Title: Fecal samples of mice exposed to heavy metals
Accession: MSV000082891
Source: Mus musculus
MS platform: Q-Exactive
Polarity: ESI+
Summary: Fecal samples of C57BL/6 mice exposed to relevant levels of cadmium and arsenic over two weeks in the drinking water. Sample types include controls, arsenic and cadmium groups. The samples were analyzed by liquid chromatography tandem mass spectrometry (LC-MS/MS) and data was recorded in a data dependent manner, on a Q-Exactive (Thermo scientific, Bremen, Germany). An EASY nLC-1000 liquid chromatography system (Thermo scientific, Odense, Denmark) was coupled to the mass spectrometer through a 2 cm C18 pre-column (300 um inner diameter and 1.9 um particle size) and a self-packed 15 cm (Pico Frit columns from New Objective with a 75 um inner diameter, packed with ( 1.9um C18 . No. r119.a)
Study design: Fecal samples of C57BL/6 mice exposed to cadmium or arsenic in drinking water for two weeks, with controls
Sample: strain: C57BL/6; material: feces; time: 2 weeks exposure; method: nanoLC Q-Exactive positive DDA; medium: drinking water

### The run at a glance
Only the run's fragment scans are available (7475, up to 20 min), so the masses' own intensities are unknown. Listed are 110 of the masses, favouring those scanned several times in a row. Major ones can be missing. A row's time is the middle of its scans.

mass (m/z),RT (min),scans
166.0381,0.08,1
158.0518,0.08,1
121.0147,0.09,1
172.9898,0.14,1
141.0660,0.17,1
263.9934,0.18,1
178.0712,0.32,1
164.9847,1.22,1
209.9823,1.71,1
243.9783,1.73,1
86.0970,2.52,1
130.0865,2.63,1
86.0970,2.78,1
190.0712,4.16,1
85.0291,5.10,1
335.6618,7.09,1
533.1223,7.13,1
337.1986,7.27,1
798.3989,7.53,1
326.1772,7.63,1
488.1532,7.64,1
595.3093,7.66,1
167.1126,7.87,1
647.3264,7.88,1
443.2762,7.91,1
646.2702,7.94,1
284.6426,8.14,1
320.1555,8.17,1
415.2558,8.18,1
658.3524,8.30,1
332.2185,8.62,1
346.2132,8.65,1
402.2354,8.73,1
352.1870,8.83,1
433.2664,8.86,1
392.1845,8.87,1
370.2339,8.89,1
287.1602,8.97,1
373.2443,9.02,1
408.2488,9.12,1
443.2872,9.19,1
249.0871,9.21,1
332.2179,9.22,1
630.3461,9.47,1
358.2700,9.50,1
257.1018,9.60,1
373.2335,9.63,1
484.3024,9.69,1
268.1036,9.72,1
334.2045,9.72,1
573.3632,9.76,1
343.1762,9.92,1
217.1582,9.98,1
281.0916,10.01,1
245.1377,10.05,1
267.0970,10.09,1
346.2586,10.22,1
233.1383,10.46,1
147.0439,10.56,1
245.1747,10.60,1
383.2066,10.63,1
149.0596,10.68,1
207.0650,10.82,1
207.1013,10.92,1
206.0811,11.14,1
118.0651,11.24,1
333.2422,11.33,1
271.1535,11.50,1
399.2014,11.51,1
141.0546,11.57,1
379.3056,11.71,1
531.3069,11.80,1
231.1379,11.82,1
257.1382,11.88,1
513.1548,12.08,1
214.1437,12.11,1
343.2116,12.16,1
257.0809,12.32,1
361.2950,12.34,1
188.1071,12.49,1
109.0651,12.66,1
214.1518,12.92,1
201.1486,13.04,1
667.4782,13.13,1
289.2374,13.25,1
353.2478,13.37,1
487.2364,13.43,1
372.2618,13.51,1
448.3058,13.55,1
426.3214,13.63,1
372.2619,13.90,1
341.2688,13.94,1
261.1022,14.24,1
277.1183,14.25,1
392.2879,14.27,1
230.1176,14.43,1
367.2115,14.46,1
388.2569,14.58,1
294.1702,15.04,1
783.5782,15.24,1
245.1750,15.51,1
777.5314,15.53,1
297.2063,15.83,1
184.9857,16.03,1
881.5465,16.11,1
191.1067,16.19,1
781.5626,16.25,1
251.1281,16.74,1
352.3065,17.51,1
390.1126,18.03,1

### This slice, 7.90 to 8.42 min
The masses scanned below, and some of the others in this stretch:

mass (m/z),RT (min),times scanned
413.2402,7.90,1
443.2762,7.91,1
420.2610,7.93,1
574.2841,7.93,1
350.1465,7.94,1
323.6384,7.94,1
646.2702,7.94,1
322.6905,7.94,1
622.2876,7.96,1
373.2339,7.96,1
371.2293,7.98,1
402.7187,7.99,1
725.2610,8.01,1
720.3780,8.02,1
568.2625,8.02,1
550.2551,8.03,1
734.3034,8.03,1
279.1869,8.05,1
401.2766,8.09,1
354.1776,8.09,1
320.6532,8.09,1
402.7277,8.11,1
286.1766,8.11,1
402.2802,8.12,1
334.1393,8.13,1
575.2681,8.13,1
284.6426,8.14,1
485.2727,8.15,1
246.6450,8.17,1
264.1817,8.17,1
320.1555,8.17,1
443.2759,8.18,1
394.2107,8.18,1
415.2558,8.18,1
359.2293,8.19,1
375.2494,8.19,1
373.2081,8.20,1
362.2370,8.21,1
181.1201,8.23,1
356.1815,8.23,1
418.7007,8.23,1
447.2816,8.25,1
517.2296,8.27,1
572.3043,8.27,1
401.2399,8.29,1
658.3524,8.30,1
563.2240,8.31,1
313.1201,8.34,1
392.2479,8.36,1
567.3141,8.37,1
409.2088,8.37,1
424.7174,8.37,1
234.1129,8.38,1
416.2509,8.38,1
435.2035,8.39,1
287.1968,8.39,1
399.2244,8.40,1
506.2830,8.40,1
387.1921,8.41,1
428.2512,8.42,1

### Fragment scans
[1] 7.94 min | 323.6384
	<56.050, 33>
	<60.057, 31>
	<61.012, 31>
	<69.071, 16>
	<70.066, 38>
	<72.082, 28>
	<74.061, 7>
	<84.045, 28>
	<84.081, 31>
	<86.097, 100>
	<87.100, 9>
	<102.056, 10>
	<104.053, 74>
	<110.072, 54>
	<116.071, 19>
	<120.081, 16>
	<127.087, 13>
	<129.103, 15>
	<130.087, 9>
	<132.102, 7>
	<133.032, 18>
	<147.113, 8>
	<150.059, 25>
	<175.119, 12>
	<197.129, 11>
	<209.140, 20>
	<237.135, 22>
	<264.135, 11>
Fragments with one fitting formula: 120.081 C8H10N+, 116.071 C5H10NO2+, 110.072 C5H8N3+, 102.056 C4H8NO2+, 86.097 C5H12N+, 84.081 C5H10N+, 84.045 C4H6NO+, 74.061 C3H8NO+, 72.082 C4H10N+, 70.066 C4H8N+, 69.071 C5H9+, 56.050 C3H6N+.

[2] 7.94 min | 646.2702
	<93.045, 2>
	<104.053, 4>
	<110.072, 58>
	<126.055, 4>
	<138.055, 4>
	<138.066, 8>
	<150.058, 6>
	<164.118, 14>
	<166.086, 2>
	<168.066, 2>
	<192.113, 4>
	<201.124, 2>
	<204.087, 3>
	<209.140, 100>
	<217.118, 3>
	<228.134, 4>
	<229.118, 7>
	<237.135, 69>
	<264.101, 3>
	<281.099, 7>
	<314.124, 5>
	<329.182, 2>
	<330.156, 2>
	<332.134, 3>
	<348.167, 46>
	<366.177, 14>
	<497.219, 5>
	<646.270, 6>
Fragments with one fitting formula: 164.118 C9H14N3+, 138.066 C6H8N3O+, 110.072 C5H8N3+.

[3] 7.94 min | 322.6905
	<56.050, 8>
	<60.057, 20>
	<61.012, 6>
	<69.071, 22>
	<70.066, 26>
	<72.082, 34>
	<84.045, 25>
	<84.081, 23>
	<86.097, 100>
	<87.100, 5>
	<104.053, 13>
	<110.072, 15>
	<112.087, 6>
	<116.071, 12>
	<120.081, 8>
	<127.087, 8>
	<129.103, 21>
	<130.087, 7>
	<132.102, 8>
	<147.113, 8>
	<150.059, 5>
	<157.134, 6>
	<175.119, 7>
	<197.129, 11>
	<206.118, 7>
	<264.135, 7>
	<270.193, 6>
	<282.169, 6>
Fragments with one fitting formula: 120.081 C8H10N+, 116.071 C5H10NO2+, 112.087 C5H10N3+, 110.072 C5H8N3+, 86.097 C5H12N+, 84.081 C5H10N+, 84.045 C4H6NO+, 72.082 C4H10N+, 70.066 C4H8N+, 69.071 C5H9+, 56.050 C3H6N+.

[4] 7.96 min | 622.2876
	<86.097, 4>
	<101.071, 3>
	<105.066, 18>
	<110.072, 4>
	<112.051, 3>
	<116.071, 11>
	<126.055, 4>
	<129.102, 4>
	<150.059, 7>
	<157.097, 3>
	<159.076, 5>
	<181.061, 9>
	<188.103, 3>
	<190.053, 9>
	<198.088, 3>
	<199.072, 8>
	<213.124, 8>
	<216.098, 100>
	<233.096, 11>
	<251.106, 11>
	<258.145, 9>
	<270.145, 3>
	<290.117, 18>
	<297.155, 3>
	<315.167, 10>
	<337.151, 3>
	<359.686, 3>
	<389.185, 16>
Fragments with one fitting formula: 116.071 C5H10NO2+, 105.066 C3H9N2O2+.

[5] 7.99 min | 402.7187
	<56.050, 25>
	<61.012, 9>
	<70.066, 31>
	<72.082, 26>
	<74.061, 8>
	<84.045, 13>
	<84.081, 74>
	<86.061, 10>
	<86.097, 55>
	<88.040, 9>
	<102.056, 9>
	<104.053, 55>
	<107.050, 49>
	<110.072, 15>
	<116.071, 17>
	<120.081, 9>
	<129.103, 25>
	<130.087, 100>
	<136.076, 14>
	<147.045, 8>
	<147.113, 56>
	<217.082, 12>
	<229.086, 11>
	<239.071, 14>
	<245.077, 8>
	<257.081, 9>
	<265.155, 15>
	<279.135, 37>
Fragments with one fitting formula: 147.113 C6H15N2O2+, 120.081 C8H10N+, 116.071 C5H10NO2+, 110.072 C5H8N3+, 107.050 C7H7O+, 102.056 C4H8NO2+, 88.040 C3H6NO2+, 86.097 C5H12N+, 86.061 C4H8NO+, 84.081 C5H10N+, 84.045 C4H6NO+, 74.061 C3H8NO+, 72.082 C4H10N+, 70.066 C4H8N+, 56.050 C3H6N+.

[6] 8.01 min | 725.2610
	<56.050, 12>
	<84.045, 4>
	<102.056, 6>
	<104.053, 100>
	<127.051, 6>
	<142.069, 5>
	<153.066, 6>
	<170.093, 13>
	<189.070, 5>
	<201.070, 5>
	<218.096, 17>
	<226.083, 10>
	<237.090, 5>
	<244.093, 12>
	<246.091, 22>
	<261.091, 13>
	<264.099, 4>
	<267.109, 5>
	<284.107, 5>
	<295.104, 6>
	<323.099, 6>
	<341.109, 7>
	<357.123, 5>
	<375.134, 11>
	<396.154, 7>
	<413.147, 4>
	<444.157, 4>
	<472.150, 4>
Fragments with one fitting formula: 170.093 C7H12N3O2+, 127.051 C5H7N2O2+, 102.056 C4H8NO2+, 56.050 C3H6N+.

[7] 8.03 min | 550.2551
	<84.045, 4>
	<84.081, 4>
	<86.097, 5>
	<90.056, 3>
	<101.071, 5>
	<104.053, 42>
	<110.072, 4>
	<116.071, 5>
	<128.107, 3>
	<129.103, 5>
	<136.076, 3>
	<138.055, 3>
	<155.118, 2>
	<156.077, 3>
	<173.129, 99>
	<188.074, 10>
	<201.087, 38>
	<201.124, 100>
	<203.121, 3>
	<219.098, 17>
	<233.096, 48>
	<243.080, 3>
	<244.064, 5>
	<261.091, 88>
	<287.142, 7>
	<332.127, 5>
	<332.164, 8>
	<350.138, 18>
Likely formula C22H39N5O9S ([M+H]+, ion C22H40N5O9S+). (p = 0.75).
Structure candidates for C22H39N5O9S [M+H]+, most likely first:
  CSCCC(NC(=O)C(CC(C)C)NC(=O)C(N)CO)C(=O)NC(CCC(=O)O)C(=O)NC(C)C(=O)O (in silico): 11%
  none of these: 89%
Peaks:
  350.138 = C13H24N3O6S+
  332.164 = C14H26N3O4S+
  332.127 = C13H22N3O5S+
  287.142 = C13H23N2O3S+
  219.098 = C8H15N2O5+
  201.124 = C9H17N2O3+
  201.087 = C8H13N2O4+
  188.074 = C8H14NO2S+
  173.129 = C8H17N2O2+
  129.103 = C6H13N2O+
  116.071 = C5H10NO2+
  110.072 = C5H8N3+
  104.053 = C4H10NS+
  101.071 = C4H9N2O+
  86.097 = C5H12N+
  84.081 = C5H10N+
  84.045 = C4H6NO+

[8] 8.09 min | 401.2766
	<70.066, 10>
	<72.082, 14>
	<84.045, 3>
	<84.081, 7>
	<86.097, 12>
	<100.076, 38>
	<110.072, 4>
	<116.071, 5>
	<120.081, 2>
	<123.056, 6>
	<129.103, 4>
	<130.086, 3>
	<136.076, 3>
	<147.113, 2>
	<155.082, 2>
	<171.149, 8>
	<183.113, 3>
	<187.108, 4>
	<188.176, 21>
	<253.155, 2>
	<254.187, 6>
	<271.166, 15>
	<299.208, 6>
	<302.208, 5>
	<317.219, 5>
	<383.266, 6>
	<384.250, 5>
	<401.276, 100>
Likely formula C19H36N4O5 ([M+H]+, ion C19H37N4O5+). (p = 0.92). Class: Carboxylic acids and derivatives.
Peaks:
  401.276 = C19H37N4O5+ (precursor)
  384.250 = C19H34N3O5+ (NH3 lost)
  383.266 = C19H35N4O4+ (H2O lost)
  317.219 = C14H29N4O4+ (C5H8O lost)
  302.208 = C14H28N3O4+ (C5H9NO lost)
  299.208 = C14H27N4O3+
  271.166 = C13H23N2O4+
  254.187 = C13H24N3O2+
  253.155 = C13H21N2O3+
  188.176 = C9H22N3O+
  187.108 = C8H15N2O3+
  183.113 = C9H15N2O2+
  171.149 = C9H19N2O+
  155.082 = C7H11N2O2+
  147.113 = C6H15N2O2+
  136.076 = C8H10NO+
  130.086 = C6H12NO2+
  129.103 = C6H13N2O+
  123.056 = C6H7N2O+
  120.081 = C8H10N+
  116.071 = C5H10NO2+
  110.072 = C5H8N3+
  100.076 = C5H10NO+
  86.097 = C5H12N+
  84.081 = C5H10N+
  84.045 = C4H6NO+
  72.082 = C4H10N+
  70.066 = C4H8N+

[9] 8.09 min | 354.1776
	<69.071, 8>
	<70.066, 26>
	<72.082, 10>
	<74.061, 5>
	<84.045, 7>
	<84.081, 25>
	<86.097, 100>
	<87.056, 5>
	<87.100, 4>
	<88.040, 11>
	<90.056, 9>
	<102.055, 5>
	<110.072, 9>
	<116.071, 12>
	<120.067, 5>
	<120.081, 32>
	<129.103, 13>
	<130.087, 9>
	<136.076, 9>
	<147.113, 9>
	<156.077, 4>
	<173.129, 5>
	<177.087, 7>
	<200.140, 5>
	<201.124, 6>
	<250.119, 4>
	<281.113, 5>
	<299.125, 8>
Fragments with one fitting formula: 147.113 C6H15N2O2+, 130.087 C6H12NO2+, 120.081 C8H10N+, 116.071 C5H10NO2+, 110.072 C5H8N3+, 102.055 C4H8NO2+, 90.056 C3H8NO2+, 88.040 C3H6NO2+, 86.097 C5H12N+, 84.081 C5H10N+, 84.045 C4H6NO+, 74.061 C3H8NO+, 72.082 C4H10N+, 70.066 C4H8N+, 69.071 C5H9+. Formula candidates: C15H24N5O5+ 0.39.

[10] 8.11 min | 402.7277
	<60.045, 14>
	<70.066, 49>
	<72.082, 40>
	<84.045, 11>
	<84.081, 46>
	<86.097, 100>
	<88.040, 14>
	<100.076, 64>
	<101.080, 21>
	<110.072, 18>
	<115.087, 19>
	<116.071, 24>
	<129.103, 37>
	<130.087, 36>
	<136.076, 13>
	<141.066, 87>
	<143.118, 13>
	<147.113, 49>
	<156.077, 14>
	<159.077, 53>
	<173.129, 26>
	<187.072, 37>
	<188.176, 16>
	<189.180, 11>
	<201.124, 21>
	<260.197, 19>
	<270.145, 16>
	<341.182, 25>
Fragments with one fitting formula: 159.077 C6H11N2O3+, 156.077 C6H10N3O2+, 147.113 C6H15N2O2+, 141.066 C6H9N2O2+, 116.071 C5H10NO2+, 115.087 C5H11N2O+, 110.072 C5H8N3+, 100.076 C5H10NO+, 88.040 C3H6NO2+, 86.097 C5H12N+, 84.081 C5H10N+, 84.045 C4H6NO+, 72.082 C4H10N+, 70.066 C4H8N+, 60.045 C2H6NO+.

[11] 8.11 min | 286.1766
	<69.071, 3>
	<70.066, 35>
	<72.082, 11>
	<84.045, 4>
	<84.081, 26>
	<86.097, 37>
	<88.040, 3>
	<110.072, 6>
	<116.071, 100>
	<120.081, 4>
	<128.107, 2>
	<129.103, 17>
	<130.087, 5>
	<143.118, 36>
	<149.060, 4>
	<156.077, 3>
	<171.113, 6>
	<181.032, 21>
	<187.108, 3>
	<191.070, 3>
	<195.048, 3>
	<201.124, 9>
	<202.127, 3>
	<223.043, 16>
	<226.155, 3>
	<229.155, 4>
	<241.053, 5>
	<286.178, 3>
Likely formula C13H23N3O4 ([M+H]+, ion C13H24N3O4+). (p = 0.96). Class: Carboxylic acids and derivatives.
Structure candidates for C13H23N3O4 [M+H]+, most likely first:
  Gly-Ile-Pro, CCC(C)C(NC(=O)CN)C(=O)N1CCCC1C(=O)O: 33%
  CC(C)CC(N)C(=O)NCC(=O)N1CCCC1C(=O)O: 4%
  Gly-Leu-Pro, CC(C)CC(NC(=O)CN)C(=O)N1CCCC1C(=O)O: 4%
  none of these: 59%
Peaks:
  286.178 = C13H24N3O4+ (precursor)
  201.124 = C9H17N2O3+ (C4H7NO lost)
  171.113 = C8H15N2O2+
  143.118 = C7H15N2O+
  130.087 = C6H12NO2+
  129.103 = C6H13N2O+
  116.071 = C5H10NO2+
  110.072 = C5H8N3+
  86.097 = C5H12N+
  84.081 = C5H10N+
  72.082 = C4H10N+
  70.066 = C4H8N+

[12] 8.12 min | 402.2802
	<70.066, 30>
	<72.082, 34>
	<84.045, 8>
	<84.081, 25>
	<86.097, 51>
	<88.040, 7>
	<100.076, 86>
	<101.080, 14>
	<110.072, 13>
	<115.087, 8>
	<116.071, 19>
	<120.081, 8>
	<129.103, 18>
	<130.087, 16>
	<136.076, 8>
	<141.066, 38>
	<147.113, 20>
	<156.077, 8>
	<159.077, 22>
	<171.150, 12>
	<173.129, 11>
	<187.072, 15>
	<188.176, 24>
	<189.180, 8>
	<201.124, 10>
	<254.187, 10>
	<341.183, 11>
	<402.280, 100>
Likely formula C19H36N4O5 ([M+H]+, ion C19H37N4O5+). What was isolated is the M+1 isotope of that ion. (p = 0.74)

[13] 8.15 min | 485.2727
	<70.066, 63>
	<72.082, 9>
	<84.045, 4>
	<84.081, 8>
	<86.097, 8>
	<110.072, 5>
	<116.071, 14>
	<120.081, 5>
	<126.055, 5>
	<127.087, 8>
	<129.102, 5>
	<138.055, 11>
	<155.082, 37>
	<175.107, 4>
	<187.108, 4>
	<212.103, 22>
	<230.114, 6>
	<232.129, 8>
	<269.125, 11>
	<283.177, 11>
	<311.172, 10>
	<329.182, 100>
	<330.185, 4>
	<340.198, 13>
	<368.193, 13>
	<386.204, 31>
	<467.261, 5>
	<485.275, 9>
Likely formula C21H36N6O7 ([M+H]+, ion C21H37N6O7+). (p = 0.97). Class: Polypeptides.
Peaks:
  485.275 = C21H37N6O7+ (precursor)
  467.261 = C21H35N6O6+ (H2O lost)
  386.204 = C16H28N5O6+ (C5H9NO lost)
  368.193 = C16H26N5O5+
  340.198 = C15H26N5O4+
  329.182 = C14H25N4O5+
  311.172 = C14H23N4O4+
  269.125 = C11H17N4O4+
  232.129 = C9H18N3O4+
  230.114 = C9H16N3O4+
  212.103 = C9H14N3O3+
  187.108 = C8H15N2O3+
  155.082 = C7H11N2O2+
  138.055 = C7H8NO2+
  129.102 = C6H13N2O+
  127.087 = C6H11N2O+
  126.055 = C6H8NO2+
  120.081 = C8H10N+
  116.071 = C5H10NO2+
  110.072 = C5H8N3+
  86.097 = C5H12N+
  84.081 = C5H10N+
  84.045 = C4H6NO+
  72.082 = C4H10N+
  70.066 = C4H8N+

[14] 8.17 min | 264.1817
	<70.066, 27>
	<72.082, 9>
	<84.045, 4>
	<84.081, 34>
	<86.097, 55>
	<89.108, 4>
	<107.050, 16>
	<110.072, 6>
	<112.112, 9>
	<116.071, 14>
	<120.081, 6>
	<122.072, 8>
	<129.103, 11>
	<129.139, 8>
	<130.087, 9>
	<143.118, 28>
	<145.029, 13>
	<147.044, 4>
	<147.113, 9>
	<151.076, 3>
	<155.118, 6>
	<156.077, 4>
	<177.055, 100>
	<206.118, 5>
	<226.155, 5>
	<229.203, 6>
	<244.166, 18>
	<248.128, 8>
Fragments with one fitting formula: 130.087 C6H12NO2+, 129.139 C7H17N2+, 129.103 C6H13N2O+, 122.072 C6H8N3+, 116.071 C5H10NO2+, 112.112 C7H14N+, 110.072 C5H8N3+, 86.097 C5H12N+, 84.081 C5H10N+, 72.082 C4H10N+, 70.066 C4H8N+.

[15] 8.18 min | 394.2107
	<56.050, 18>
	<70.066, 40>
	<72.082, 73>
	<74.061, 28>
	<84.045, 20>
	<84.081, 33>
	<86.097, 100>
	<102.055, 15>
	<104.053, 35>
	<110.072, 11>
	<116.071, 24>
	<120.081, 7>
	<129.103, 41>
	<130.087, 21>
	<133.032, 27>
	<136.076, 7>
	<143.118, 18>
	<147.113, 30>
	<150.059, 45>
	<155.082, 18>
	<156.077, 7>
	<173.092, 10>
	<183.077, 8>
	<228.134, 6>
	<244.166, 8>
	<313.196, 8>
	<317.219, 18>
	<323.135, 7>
Fragments with one fitting formula: 173.092 C7H13N2O3+, 156.077 C6H10N3O2+, 147.113 C6H15N2O2+, 120.081 C8H10N+, 116.071 C5H10NO2+, 110.072 C5H8N3+, 102.055 C4H8NO2+, 86.097 C5H12N+, 84.081 C5H10N+, 84.045 C4H6NO+, 74.061 C3H8NO+, 72.082 C4H10N+, 70.066 C4H8N+, 56.050 C3H6N+.

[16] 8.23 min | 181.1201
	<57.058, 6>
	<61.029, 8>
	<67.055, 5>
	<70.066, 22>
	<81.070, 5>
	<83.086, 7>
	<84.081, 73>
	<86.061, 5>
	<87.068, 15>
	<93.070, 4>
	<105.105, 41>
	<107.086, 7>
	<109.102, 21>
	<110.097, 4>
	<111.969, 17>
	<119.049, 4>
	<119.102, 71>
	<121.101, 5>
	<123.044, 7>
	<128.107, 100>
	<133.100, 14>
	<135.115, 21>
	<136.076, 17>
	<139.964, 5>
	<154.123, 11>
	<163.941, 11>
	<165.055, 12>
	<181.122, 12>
Losses from the precursor: CH2O2 to 135.115. Fragments with one fitting formula: 109.102 C8H13+, 107.086 C8H11+, 83.086 C6H11+, 61.029 C2H5O2+.

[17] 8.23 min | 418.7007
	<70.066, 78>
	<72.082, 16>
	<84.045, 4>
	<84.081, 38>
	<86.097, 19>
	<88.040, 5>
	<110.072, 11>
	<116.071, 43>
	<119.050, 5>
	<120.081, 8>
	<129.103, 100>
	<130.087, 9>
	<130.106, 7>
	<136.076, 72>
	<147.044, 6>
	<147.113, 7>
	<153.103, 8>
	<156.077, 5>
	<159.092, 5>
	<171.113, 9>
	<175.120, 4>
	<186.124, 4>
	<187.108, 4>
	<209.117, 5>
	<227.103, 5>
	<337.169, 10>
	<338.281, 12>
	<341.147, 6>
Fragments with one fitting formula: 147.113 C6H15N2O2+, 130.087 C6H12NO2+, 120.081 C8H10N+, 116.071 C5H10NO2+, 110.072 C5H8N3+, 86.097 C5H12N+, 84.081 C5H10N+, 72.082 C4H10N+, 70.066 C4H8N+.

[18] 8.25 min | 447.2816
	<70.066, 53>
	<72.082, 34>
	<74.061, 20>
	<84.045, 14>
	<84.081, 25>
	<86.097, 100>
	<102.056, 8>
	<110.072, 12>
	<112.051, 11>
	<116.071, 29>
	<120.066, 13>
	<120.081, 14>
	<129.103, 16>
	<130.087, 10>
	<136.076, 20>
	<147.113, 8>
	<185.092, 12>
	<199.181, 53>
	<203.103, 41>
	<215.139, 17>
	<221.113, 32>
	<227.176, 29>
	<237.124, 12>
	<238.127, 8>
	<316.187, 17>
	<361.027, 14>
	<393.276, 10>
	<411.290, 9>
Ion formula probably C20H39N4O7+. (p = 0.59).
Peaks:
  316.187 = C14H26N3O5+
  237.124 = C12H17N2O3+
  227.176 = C12H23N2O2+
  221.113 = C8H17N2O5+
  215.139 = C10H19N2O3+
  203.103 = C8H15N2O4+
  199.181 = C11H23N2O+
  185.092 = C8H13N2O3+
  147.113 = C6H15N2O2+
  136.076 = C8H10NO+
  130.087 = C6H12NO2+
  129.103 = C6H13N2O+
  120.081 = C8H10N+
  120.066 = C4H10NO3+
  116.071 = C5H10NO2+
  112.051 = C4H6N3O+
  110.072 = C5H8N3+
  102.056 = C4H8NO2+
  86.097 = C5H12N+
  84.081 = C5H10N+
  84.045 = C4H6NO+
  74.061 = C3H8NO+
  72.082 = C4H10N+
  70.066 = C4H8N+

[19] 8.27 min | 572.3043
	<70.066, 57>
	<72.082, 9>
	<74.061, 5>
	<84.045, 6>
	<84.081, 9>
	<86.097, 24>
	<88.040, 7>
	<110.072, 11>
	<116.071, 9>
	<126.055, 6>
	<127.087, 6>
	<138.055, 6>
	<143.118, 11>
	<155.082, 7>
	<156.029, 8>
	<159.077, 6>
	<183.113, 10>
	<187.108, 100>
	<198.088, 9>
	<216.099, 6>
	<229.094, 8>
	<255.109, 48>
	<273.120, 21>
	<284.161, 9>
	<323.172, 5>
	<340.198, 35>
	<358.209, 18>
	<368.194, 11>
Fragments with one fitting formula: 159.077 C6H11N2O3+, 127.087 C6H11N2O+, 116.071 C5H10NO2+, 110.072 C5H8N3+, 88.040 C3H6NO2+, 86.097 C5H12N+, 84.081 C5H10N+, 84.045 C4H6NO+, 74.061 C3H8NO+, 72.082 C4H10N+, 70.066 C4H8N+.

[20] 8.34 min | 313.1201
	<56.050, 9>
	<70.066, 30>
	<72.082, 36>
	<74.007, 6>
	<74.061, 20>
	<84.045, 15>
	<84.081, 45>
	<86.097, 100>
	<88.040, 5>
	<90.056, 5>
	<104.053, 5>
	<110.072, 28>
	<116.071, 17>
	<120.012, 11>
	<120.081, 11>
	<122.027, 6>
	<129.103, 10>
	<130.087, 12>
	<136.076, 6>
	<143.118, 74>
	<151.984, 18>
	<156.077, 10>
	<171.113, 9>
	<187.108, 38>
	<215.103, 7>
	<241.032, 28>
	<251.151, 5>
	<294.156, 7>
Fragments with one fitting formula: 120.081 C8H10N+, 116.071 C5H10NO2+, 110.072 C5H8N3+, 90.056 C3H8NO2+, 88.040 C3H6NO2+, 86.097 C5H12N+, 84.081 C5H10N+, 84.045 C4H6NO+, 74.061 C3H8NO+, 72.082 C4H10N+, 70.066 C4H8N+, 56.050 C3H6N+.

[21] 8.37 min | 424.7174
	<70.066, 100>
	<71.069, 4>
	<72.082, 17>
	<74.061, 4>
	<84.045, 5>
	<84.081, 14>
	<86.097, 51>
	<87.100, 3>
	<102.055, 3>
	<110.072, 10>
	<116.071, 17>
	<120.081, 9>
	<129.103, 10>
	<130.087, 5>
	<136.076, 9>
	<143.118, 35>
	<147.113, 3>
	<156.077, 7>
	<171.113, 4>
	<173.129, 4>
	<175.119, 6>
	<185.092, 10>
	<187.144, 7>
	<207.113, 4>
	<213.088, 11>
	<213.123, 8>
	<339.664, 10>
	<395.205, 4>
Fragments with one fitting formula: 156.077 C6H10N3O2+, 130.087 C6H12NO2+, 120.081 C8H10N+, 116.071 C5H10NO2+, 110.072 C5H8N3+, 86.097 C5H12N+, 84.081 C5H10N+, 72.082 C4H10N+, 70.066 C4H8N+.

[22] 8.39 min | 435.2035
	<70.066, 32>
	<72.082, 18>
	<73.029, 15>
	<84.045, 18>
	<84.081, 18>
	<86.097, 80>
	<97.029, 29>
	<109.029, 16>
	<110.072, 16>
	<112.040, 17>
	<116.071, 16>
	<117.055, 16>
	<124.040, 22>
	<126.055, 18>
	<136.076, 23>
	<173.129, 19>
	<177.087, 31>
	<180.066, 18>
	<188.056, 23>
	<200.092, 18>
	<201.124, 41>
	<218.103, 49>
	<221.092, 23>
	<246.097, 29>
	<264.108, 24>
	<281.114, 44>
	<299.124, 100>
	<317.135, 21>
Fragments with one fitting formula: 117.055 C5H9O3+, 116.071 C5H10NO2+, 112.040 C5H6NO2+, 110.072 C5H8N3+, 109.029 C6H5O2+, 97.029 C5H5O2+, 86.097 C5H12N+, 84.081 C5H10N+, 84.045 C4H6NO+, 73.029 C3H5O2+, 72.082 C4H10N+, 70.066 C4H8N+.

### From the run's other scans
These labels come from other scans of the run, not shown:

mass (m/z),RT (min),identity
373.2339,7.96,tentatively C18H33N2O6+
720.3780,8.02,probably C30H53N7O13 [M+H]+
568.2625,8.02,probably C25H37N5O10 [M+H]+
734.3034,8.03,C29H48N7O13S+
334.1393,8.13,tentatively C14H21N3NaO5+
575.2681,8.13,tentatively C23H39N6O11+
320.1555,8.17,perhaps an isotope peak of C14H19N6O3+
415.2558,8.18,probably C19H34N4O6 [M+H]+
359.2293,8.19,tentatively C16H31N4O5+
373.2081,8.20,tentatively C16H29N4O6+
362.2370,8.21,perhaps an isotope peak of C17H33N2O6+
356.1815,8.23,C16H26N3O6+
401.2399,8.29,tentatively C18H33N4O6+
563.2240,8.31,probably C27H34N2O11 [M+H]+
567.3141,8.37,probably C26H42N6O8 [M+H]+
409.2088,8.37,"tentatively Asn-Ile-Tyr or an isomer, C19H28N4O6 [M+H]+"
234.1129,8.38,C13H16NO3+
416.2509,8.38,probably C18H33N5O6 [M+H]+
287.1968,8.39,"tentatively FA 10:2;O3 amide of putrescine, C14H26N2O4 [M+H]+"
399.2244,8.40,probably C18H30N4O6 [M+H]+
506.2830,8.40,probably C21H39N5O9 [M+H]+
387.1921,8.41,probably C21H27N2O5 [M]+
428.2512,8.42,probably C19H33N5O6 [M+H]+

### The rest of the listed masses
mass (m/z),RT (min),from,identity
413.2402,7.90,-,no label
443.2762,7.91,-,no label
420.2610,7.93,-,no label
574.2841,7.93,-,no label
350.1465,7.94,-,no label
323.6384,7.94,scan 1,no label
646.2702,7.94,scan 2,no label
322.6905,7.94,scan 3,no label
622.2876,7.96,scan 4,no label
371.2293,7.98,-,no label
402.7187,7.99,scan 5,no label
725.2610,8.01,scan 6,no label
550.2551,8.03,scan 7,probably C22H39N5O9S [M+H]+
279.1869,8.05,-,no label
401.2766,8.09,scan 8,probably C19H36N4O5 [M+H]+
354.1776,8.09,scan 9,no label
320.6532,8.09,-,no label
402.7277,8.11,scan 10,no label
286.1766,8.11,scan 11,probably C13H23N3O4 [M+H]+
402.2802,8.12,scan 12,perhaps an isotope peak of C19H37N4O5+
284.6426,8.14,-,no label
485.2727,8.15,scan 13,probably C21H36N6O7 [M+H]+
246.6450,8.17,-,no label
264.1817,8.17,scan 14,no label
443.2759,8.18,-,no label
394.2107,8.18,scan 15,no label
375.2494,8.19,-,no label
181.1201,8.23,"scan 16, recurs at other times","no label (perhaps background, or a peak's tail)"
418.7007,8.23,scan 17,no label
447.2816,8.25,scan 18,tentatively C20H39N4O7+
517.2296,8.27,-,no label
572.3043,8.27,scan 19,no label
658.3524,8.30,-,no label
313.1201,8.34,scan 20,no label
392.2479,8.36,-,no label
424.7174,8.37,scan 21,no label
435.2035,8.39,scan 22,no label